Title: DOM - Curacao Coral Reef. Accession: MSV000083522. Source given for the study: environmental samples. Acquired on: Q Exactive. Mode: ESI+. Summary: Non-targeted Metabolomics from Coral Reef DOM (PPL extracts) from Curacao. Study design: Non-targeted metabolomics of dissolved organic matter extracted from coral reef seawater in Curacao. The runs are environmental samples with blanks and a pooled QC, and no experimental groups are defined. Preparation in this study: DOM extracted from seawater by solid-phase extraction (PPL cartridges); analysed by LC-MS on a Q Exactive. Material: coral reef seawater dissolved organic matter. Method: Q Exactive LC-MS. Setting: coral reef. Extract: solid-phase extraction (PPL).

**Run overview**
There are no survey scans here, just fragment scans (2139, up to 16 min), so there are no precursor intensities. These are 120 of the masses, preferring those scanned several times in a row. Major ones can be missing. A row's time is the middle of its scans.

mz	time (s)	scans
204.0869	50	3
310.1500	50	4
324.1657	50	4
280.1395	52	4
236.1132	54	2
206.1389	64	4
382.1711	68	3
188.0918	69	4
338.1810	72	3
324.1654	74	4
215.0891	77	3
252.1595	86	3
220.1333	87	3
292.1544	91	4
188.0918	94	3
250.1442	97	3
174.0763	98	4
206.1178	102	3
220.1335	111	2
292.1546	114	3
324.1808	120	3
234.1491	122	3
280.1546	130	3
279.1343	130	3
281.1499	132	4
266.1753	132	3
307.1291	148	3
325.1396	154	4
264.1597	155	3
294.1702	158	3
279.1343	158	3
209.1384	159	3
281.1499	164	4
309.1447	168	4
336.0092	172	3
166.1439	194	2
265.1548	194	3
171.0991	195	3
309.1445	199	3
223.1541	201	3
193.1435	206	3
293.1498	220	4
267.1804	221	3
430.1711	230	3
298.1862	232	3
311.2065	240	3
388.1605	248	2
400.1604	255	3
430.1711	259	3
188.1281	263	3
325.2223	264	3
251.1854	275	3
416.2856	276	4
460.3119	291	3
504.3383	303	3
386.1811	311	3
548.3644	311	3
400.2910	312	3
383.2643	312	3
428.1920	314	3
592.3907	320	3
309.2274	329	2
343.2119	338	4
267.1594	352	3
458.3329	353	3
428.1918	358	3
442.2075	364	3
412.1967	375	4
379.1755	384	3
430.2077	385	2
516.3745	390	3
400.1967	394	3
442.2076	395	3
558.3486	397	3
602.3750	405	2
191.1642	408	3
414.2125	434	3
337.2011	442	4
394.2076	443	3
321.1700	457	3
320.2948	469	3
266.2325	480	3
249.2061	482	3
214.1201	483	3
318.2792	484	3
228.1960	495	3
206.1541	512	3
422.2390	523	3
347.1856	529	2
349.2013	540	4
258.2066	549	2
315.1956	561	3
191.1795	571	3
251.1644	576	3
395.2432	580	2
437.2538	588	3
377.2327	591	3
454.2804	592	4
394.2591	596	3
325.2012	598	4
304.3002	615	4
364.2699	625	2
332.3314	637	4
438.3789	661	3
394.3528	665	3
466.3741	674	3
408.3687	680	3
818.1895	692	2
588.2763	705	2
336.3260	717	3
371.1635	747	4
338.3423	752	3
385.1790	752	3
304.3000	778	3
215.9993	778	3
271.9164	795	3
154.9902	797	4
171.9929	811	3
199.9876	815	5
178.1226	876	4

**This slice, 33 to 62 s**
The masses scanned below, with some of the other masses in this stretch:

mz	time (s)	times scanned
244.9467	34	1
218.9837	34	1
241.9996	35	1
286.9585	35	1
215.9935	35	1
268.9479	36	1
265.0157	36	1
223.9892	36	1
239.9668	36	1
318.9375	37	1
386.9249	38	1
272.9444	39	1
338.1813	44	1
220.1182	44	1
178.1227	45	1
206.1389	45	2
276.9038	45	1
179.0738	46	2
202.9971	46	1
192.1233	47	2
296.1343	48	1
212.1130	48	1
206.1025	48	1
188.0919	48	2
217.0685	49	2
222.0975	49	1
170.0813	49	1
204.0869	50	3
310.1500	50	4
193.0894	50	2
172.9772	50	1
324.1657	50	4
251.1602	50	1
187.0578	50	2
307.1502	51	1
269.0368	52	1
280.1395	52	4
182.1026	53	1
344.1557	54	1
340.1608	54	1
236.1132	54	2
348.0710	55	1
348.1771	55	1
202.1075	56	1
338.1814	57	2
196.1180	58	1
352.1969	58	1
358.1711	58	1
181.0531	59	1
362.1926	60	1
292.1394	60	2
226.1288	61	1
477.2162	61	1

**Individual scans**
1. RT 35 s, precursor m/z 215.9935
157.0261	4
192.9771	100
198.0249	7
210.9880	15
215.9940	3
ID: Reads as inorganic or metal-containing ion. Confidence 0.80.

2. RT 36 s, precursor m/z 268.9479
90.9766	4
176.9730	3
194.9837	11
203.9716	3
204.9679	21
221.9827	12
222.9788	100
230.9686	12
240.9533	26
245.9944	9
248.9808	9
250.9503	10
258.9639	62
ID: Reads as inorganic or metal-containing ion. Confidence 0.80.

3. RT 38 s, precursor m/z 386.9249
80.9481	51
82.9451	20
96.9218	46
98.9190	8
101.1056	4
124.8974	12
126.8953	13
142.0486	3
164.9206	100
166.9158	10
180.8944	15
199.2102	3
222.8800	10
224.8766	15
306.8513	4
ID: Reads as inorganic or metal-containing ion. Confidence 0.80.

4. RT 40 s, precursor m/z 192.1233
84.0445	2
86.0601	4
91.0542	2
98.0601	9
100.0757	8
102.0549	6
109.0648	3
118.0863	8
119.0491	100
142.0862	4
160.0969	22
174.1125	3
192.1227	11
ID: Likely formula C8H17NO4 ([M+H]+, ion C8H18NO4+).

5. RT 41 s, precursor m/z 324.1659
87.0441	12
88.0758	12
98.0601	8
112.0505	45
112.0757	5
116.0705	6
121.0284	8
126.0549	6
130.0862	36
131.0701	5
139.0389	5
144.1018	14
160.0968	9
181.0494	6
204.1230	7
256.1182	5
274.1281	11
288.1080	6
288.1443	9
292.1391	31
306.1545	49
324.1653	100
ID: Likely formula C13H25NO8 ([M+H]+, ion C13H26NO8+). This scan alone may not settle the call. Confidence 0.83.
Peak assignments:
  324.1653 = C13H26NO8+ (precursor)
  306.1545 = C13H24NO7+ loss of H2O
  292.1391 = C12H22NO7+ loss of CH4O
  288.1443 = C13H22NO6+ loss of 2 H2O
  274.1281 = C12H20NO6+
  256.1182 = C12H18NO5+
  204.1230 = C9H18NO4+ loss of C4H8O4
  160.0968 = C7H14NO3+ loss of C6H12O5
  144.1018 = C7H14NO2+ loss of C6H12O6
  139.0389 = C7H7O3+
  131.0701 = C6H11O3+ loss of C7H15NO5
  130.0862 = C6H12NO2+ loss of C7H14O6
  126.0549 = C6H8NO2+
  121.0284 = C7H5O2+
  116.0705 = C5H10NO2+
  112.0757 = C6H10NO+
  98.0601 = C5H8NO+
  88.0758 = C4H10NO+
  87.0441 = C4H7O2+

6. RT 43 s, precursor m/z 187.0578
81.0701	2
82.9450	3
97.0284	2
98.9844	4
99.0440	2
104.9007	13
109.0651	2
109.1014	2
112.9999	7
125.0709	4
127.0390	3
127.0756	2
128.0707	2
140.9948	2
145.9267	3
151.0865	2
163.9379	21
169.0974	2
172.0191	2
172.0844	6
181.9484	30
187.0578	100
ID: Best ion formula, uncertain: C6H12NaO5+.

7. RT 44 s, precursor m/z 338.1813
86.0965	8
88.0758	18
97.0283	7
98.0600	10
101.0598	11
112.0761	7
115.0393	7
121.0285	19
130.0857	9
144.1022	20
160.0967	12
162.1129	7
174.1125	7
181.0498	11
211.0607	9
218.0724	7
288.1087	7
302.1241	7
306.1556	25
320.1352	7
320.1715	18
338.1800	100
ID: Likely formula C14H27NO8 ([M+H]+, ion C14H28NO8+). Confidence 0.85.
Peak assignments:
  338.1800 = C14H28NO8+ (precursor)
  320.1715 = C14H26NO7+ loss of H2O
  306.1556 = C13H24NO7+ loss of CH4O
  181.0498 = C9H9O4+
  174.1125 = C8H16NO3+ loss of C6H12O5
  162.1129 = C7H16NO3+ loss of C7H12O5
  160.0967 = C7H14NO3+ loss of C7H14O5
  144.1022 = C7H14NO2+ loss of C7H14O6
  130.0857 = C6H12NO2+
  121.0285 = C7H5O2+
  115.0393 = C5H7O3+
  112.0761 = C6H10NO+
  101.0598 = C5H9O2+
  98.0600 = C5H8NO+
  97.0283 = C5H5O2+
  88.0758 = C4H10NO+
  86.0965 = C5H12N+

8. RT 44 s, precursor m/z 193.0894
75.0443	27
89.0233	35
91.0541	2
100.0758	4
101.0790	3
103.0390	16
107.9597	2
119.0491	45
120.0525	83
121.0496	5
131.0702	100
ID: Best ion formula, uncertain: C8H17O3S+. Confidence 0.84.
Peak assignments:
  131.0702 = C6H11O3+ loss of C2H6S
  103.0390 = C4H7O3+ loss of C4H10S
  89.0233 = C3H5O3+ loss of C5H12S
  75.0443 = C3H7O2+ loss of C5H10OS

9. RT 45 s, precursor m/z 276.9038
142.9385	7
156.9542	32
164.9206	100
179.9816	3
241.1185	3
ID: Reads as inorganic or metal-containing ion. Confidence 0.80.

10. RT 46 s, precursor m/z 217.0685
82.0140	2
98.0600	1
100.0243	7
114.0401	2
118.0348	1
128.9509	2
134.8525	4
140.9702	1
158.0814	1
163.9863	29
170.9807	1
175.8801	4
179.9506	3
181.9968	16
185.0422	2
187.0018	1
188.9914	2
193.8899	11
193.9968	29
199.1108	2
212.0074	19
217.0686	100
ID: Best ion formula, uncertain: C7H14NaO6+. Another ion of the same compound would help confirm this. Some main peaks are unassigned, so the spectrum may be mixed.

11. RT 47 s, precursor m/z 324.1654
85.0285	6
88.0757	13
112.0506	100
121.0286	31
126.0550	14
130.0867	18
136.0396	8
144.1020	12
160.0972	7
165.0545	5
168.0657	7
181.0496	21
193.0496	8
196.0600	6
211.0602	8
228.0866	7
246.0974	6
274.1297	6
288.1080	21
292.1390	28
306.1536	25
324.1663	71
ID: Ion formula C13H26NO8+; adduct and structure open. This scan alone may not settle the call.

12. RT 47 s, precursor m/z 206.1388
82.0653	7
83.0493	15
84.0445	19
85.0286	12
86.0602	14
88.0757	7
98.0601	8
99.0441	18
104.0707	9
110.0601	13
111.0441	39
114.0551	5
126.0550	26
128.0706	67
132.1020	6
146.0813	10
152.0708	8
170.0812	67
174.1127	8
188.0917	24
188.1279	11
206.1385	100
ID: Ion formula C9H20NO4+; adduct and structure open. Confidence 1.00.
Peak assignments:
  206.1385 = C9H20NO4+ (precursor)
  188.1279 = C9H18NO3+ loss of H2O
  174.1127 = C8H16NO3+ loss of CH4O
  146.0813 = C6H12NO3+ loss of C3H8O
  132.1020 = C6H14NO2+ loss of C3H6O2
  128.0706 = C6H10NO2+
  126.0550 = C6H8NO2+
  111.0441 = C6H7O2+
  110.0601 = C6H8NO+
  104.0707 = C4H10NO2+ loss of C5H10O2
  99.0441 = C5H7O2+
  98.0601 = C5H8NO+
  88.0757 = C4H10NO+ loss of C5H10O3
  86.0602 = C4H8NO+ loss of C5H12O3
  85.0286 = C4H5O2+
  84.0445 = C4H6NO+
  83.0493 = C5H7O+
  82.0653 = C5H8N+

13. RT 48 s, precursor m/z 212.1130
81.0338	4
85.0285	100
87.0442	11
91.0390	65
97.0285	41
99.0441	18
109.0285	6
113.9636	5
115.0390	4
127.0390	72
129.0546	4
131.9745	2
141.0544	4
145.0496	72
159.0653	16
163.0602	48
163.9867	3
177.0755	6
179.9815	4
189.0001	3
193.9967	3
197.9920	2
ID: Tentatively Methyl beta-galactoside, COC1OC(CO)C(O)C(O)C1O or a related isomer (C7H14O6, [M+NH4]+). Confidence 0.51.
Peak assignments:
  177.0755 = C7H13O5+ loss of H2O + NH3
  163.0602 = C6H11O5+
  159.0653 = C7H11O4+ loss of 2 H2O + NH3
  145.0496 = C6H9O4+
  141.0544 = C7H9O3+
  127.0390 = C6H7O3+
  115.0390 = C5H7O3+
  109.0285 = C6H5O2+
  99.0441 = C5H7O2+
  97.0285 = C5H5O2+
  91.0390 = C3H7O3+ loss of C4H11NO3
  87.0442 = C4H7O2+
  85.0285 = C4H5O2+
  81.0338 = C5H5O+

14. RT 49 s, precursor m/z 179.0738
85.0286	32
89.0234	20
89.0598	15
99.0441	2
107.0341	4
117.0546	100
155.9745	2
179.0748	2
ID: Likely formula C7H15O3S ([M]+, ion C7H15O3S+). Confidence 0.87.
Peak assignments:
  179.0748 = C7H15O3S+ (precursor)
  117.0546 = C5H9O3+ loss of C2H6S
  89.0598 = C4H9O2+ loss of C3H6OS
  89.0234 = C3H5O3+ loss of C4H10S
  85.0286 = C4H5O2+
Ranked candidates for C7H15O3S [M]+:
  (4-carboxy-3-hydroxybutyl)-dimethylsulfanium, C[S+](C)CCC(O)CC(=O)O: 10%
  COC(=O)C(O)CC[S+](C)C (in silico): 7%
  COC(=O)CC(O)C[S+](C)C (in silico): 4%
  something else: 79%

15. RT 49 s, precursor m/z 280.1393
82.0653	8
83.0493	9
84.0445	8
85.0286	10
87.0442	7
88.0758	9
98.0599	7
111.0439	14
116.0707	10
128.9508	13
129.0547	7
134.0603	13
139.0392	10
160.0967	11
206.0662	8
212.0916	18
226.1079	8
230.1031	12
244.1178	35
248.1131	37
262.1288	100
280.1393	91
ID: Likely formula C11H21NO7 ([M+H]+, ion C11H22NO7+). Confidence 0.84.
Peak assignments:
  280.1393 = C11H22NO7+ (precursor)
  262.1288 = C11H20NO6+ loss of H2O
  248.1131 = C10H18NO6+ loss of CH4O
  244.1178 = C11H18NO5+ loss of 2 H2O
  230.1031 = C10H16NO5+
  226.1079 = C11H16NO4+ loss of 3 H2O
  212.0916 = C10H14NO4+
  206.0662 = C7H12NO6+ loss of C4H10O
  160.0967 = C7H14NO3+ loss of C4H8O4
  139.0392 = C7H7O3+
  134.0603 = C8H8NO+
  129.0547 = C6H9O3+ loss of C5H13NO4
  116.0707 = C5H10NO2+ loss of C6H12O5
  111.0439 = C6H7O2+
  98.0599 = C5H8NO+ loss of C6H14O6
  88.0758 = C4H10NO+ loss of C7H12O6
  87.0442 = C4H7O2+ loss of C7H15NO5
  85.0286 = C4H5O2+ loss of C7H17NO5
  84.0445 = C4H6NO+ loss of C7H16O6
  83.0493 = C5H7O+ loss of C6H15NO6
  82.0653 = C5H8N+ loss of C6H14O7

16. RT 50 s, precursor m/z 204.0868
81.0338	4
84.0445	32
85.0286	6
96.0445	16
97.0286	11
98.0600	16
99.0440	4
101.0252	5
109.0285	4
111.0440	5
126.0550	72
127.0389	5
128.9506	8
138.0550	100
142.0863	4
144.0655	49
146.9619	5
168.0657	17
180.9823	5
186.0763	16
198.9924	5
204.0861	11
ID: Ion formula C8H14NO5+; adduct and structure open. Possibly formed in the source. Confidence 1.00.
Peak assignments:
  204.0861 = C8H14NO5+ (precursor)
  186.0763 = C8H12NO4+ loss of H2O
  168.0657 = C8H10NO3+ loss of 2 H2O
  144.0655 = C6H10NO3+ loss of C2H4O2
  142.0863 = C7H12NO2+ loss of CH2O3
  138.0550 = C7H8NO2+
  127.0389 = C6H7O3+ loss of C2H7NO2
  126.0550 = C6H8NO2+ loss of C2H6O3
  111.0440 = C6H7O2+ loss of C2H7NO3
  109.0285 = C6H5O2+
  98.0600 = C5H8NO+ loss of C3H6O4
  97.0286 = C5H5O2+ loss of C3H9NO3
  96.0445 = C5H6NO+ loss of C3H8O4
  85.0286 = C4H5O2+ loss of C4H9NO3
  84.0445 = C4H6NO+ loss of C4H8O4

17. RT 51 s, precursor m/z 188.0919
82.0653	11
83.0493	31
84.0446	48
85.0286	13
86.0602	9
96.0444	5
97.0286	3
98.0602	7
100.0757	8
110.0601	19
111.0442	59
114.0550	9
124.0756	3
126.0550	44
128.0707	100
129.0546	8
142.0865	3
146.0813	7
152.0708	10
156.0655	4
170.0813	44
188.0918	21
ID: Ion formula C8H14NO4+; adduct and structure open. Confidence 1.00. Class: Organooxygen compounds.
Peak assignments:
  188.0918 = C8H14NO4+ (precursor)
  170.0813 = C8H12NO3+ loss of H2O
  152.0708 = C8H10NO2+ loss of 2 H2O
  146.0813 = C6H12NO3+ loss of C2H2O
  129.0546 = C6H9O3+ loss of C2H5NO
  128.0707 = C6H10NO2+ loss of C2H4O2
  126.0550 = C6H8NO2+ loss of C2H6O2
  114.0550 = C5H8NO2+ loss of C3H6O2
  111.0442 = C6H7O2+ loss of C2H7NO2
  110.0601 = C6H8NO+ loss of C2H6O3
  100.0757 = C5H10NO+ loss of C3H4O3
  98.0602 = C5H8NO+ loss of C3H6O3
  96.0444 = C5H6NO+ loss of C3H8O3
  86.0602 = C4H8NO+ loss of C4H6O3
  85.0286 = C4H5O2+ loss of C4H9NO2
  84.0446 = C4H6NO+ loss of C4H8O3
  83.0493 = C5H7O+ loss of C3H7NO3
  82.0653 = C5H8N+ loss of C3H6O4

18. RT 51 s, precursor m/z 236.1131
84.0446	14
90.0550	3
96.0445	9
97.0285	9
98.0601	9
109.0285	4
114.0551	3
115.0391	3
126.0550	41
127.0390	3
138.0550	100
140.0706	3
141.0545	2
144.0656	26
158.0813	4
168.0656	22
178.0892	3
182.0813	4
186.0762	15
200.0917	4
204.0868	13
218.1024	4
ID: [M+H]+ of C9H17NO6; probably Methyl 2-acetamido-2-deoxy-glucopyranoside, COC1OC(CO)C(O)C(O)C1NC(C)=O or a near isomer. Confidence 0.78.
Peak assignments:
  204.0868 = C8H14NO5+ loss of CH4O
  186.0762 = C8H12NO4+
  182.0813 = C9H12NO3+ loss of 3 H2O
  168.0656 = C8H10NO3+
  144.0656 = C6H10NO3+ loss of C3H8O3
  138.0550 = C7H8NO2+
  126.0550 = C6H8NO2+
  109.0285 = C6H5O2+
  98.0601 = C5H8NO+ loss of C4H10O5
  97.0285 = C5H5O2+
  96.0445 = C5H6NO+
  84.0446 = C4H6NO+ loss of C5H12O5

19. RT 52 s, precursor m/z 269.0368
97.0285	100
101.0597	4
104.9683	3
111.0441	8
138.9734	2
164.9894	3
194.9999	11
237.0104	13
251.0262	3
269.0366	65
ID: Precursor loses CH4O to 237.0104. Formula candidates: C16H10ClO2+ 0.68; C15H10O3P+ 0.15. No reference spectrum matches.

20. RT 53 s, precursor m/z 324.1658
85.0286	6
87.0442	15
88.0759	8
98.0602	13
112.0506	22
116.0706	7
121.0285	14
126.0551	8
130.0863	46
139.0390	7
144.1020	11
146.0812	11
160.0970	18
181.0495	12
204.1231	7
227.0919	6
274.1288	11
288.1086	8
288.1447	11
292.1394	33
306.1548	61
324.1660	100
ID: Ion formula C13H26NO8+; adduct and structure open. Confidence 1.00.
Peak assignments:
  324.1660 = C13H26NO8+ (precursor)
  306.1548 = C13H24NO7+ loss of H2O
  292.1394 = C12H22NO7+ loss of CH4O
  288.1447 = C13H22NO6+ loss of 2 H2O
  274.1288 = C12H20NO6+
  227.0919 = C11H15O5+
  204.1231 = C9H18NO4+ loss of C4H8O4
  160.0970 = C7H14NO3+ loss of C6H12O5
  146.0812 = C6H12NO3+ loss of C7H14O5
  144.1020 = C7H14NO2+ loss of C6H12O6
  139.0390 = C7H7O3+
  130.0863 = C6H12NO2+ loss of C7H14O6
  126.0551 = C6H8NO2+
  121.0285 = C7H5O2+
  116.0706 = C5H10NO2+
  98.0602 = C5H8NO+
  88.0759 = C4H10NO+
  87.0442 = C4H7O2+
  85.0286 = C4H5O2+

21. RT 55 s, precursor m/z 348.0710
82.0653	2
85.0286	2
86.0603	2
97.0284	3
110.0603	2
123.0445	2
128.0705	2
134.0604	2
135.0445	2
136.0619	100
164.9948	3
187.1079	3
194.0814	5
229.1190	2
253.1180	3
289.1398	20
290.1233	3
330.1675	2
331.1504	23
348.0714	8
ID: Likely formula C10H14N5O7P ([M+H]+, ion C10H15N5O7P+). Confidence 0.90.
Peak assignments:
  348.0714 = C10H15N5O7P+ (precursor)
  136.0619 = C5H6N5+
Ranked candidates for C10H14N5O7P [M+H]+:
  2'-Adenylic acid, Nc1ncnc2c1ncn2C1OC(CO)C(O)C1OP(=O)(O)O: 23%
  adenosine 5'-monophosphate, Nc1ncnc2c1ncn2C1OC(COP(=O)(O)O)C(O)C1O: 18%
  3'-AMP, Nc1ncnc2c1ncn2C1OC(CO)C(OP(=O)(O)O)C1O: 11%
  Alpha-adenosine monophosphate, Nc1ncnc2ncn(C3OC(COP(=O)(O)O)C(O)C3O)c12: 4%
  Nc1ncnc2ncn(C3OC(CO)C(O)C3OP(=O)(O)O)c12: 4%
  something else: 40%

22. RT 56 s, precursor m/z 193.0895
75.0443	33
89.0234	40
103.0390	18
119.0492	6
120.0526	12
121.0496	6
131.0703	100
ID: Likely formula C8H17O3S ([M]+, ion C8H17O3S+). Confidence 0.73.
Peak assignments:
  131.0703 = C6H11O3+ loss of C2H6S
  103.0390 = C4H7O3+ loss of C4H10S
  89.0234 = C3H5O3+ loss of C5H12S
  75.0443 = C3H7O2+ loss of C5H10OS
Ranked candidates for C8H17O3S [M]+:
  COC(=O)C(O)CCC[S+](C)C (in silico): 12%
  COC(=O)C(CC[S+](C)C)OC (in silico): 3%
  something else: 85%

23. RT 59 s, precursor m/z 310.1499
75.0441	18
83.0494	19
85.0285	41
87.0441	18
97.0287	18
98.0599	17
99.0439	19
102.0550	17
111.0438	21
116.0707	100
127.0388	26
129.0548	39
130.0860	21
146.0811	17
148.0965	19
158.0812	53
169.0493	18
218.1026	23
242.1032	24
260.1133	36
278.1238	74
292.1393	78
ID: Ion formula C12H24NO8+; adduct and structure open. Confidence 1.00.
Peak assignments:
  292.1393 = C12H22NO7+ loss of H2O
  278.1238 = C11H20NO7+ loss of CH4O
  260.1133 = C11H18NO6+
  242.1032 = C11H16NO5+
  218.1026 = C9H16NO5+ loss of C3H8O3
  169.0493 = C8H9O4+
  158.0812 = C7H12NO3+ loss of C5H12O5
  148.0965 = C6H14NO3+ loss of C6H10O5
  146.0811 = C6H12NO3+ loss of C6H12O5
  130.0860 = C6H12NO2+ loss of C6H12O6
  129.0548 = C6H9O3+ loss of C6H15NO5
  127.0388 = C6H7O3+
  116.0707 = C5H10NO2+ loss of C7H14O6
  111.0438 = C6H7O2+
  102.0550 = C4H8NO2+
  99.0439 = C5H7O2+
  98.0599 = C5H8NO+
  97.0287 = C5H5O2+
  87.0441 = C4H7O2+
  85.0285 = C4H5O2+
  83.0494 = C5H7O+
  75.0441 = C3H7O2+

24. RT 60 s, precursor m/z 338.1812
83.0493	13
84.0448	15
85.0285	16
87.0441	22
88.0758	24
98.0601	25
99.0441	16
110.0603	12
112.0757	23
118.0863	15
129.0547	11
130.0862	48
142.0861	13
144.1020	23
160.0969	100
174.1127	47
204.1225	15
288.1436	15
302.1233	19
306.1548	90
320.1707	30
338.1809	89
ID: Ion formula C14H28NO8+; adduct and structure open. Confidence 1.00.
Peak assignments:
  338.1809 = C14H28NO8+ (precursor)
  320.1707 = C14H26NO7+ loss of H2O
  306.1548 = C13H24NO7+ loss of CH4O
  288.1436 = C13H22NO6+
  204.1225 = C9H18NO4+ loss of C5H10O4
  174.1127 = C8H16NO3+ loss of C6H12O5
  160.0969 = C7H14NO3+ loss of C7H14O5
  144.1020 = C7H14NO2+ loss of C7H14O6
  142.0861 = C7H12NO2+ loss of C7H16O6
  130.0862 = C6H12NO2+
  129.0547 = C6H9O3+
  118.0863 = C5H12NO2+
  112.0757 = C6H10NO+
  110.0603 = C6H8NO+
  99.0441 = C5H7O2+
  98.0601 = C5H8NO+
  88.0758 = C4H10NO+
  87.0441 = C4H7O2+
  85.0285 = C4H5O2+
  84.0448 = C4H6NO+
  83.0493 = C5H7O+

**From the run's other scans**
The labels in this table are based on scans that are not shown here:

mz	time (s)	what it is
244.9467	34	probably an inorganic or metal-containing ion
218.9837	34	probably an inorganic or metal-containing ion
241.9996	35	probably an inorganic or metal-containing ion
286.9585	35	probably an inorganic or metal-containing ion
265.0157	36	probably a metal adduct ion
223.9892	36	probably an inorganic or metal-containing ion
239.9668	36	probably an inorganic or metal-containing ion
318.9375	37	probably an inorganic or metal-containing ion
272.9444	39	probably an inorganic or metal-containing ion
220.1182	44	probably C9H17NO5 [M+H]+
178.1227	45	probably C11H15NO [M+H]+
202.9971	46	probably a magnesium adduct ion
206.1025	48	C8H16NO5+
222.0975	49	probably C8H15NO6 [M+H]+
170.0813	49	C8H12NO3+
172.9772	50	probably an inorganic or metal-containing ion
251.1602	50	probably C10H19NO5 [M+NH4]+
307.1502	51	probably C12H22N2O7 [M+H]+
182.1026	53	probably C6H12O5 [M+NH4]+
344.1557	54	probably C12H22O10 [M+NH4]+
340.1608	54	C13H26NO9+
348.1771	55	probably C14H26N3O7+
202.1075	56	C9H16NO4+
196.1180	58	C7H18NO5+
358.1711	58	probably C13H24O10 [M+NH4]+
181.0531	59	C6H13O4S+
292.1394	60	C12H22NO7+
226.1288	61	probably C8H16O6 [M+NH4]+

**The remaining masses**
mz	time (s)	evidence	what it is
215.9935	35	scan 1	probably an inorganic or metal-containing ion
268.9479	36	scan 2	probably an inorganic or metal-containing ion
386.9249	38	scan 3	probably an inorganic or metal-containing ion
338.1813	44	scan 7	probably C14H27NO8 [M+H]+
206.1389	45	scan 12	C9H20NO4+
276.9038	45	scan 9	probably an inorganic or metal-containing ion
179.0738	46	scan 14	probably C7H15O3S [M]+
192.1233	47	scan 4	probably C8H17NO4 [M+H]+
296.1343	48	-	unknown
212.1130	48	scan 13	tentatively Methyl beta-galactoside or an isomer, C7H14O6 [M+NH4]+
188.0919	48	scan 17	C8H14NO4+
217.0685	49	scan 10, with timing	probably [M+Na]+ of the molecule that gives 212.1130 (tentatively Methyl beta-galactoside or an isomer)
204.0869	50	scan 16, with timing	probably [M+H-H2O]+ of the molecule that gives 222.0975 (C8H15NO6)
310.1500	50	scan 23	C12H24NO8+
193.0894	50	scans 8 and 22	probably C8H17O3S [M]+
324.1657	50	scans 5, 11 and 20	probably C13H25NO8 [M+H]+
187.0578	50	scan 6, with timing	probably [M+Na]+ of the molecule that gives 182.1026 (C6H12O5)
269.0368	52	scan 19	unknown
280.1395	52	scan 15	probably C11H21NO7 [M+H]+
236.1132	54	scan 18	likely Methyl 2-acetamido-2-deoxy-glucopyranoside or an isomer, C9H17NO6 [M+H]+
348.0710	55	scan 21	probably C10H14N5O7P [M+H]+
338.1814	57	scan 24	C14H28NO8+
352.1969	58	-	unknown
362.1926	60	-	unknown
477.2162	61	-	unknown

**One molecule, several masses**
- At 48 s, 2 masses probably come from one molecule, tentatively Methyl beta-galactoside or an isomer (C7H14O6): 212.1130 [M+NH4]+ and 217.0685 [M+Na]+.
- At 49 s, 2 masses probably come from one molecule, C8H15NO6: 222.0975 [M+H]+ and 204.0869 [M+H-H2O]+.
- At 53 s, 2 masses probably come from one molecule, C6H12O5: 182.1026 [M+NH4]+ and 187.0578 [M+Na]+.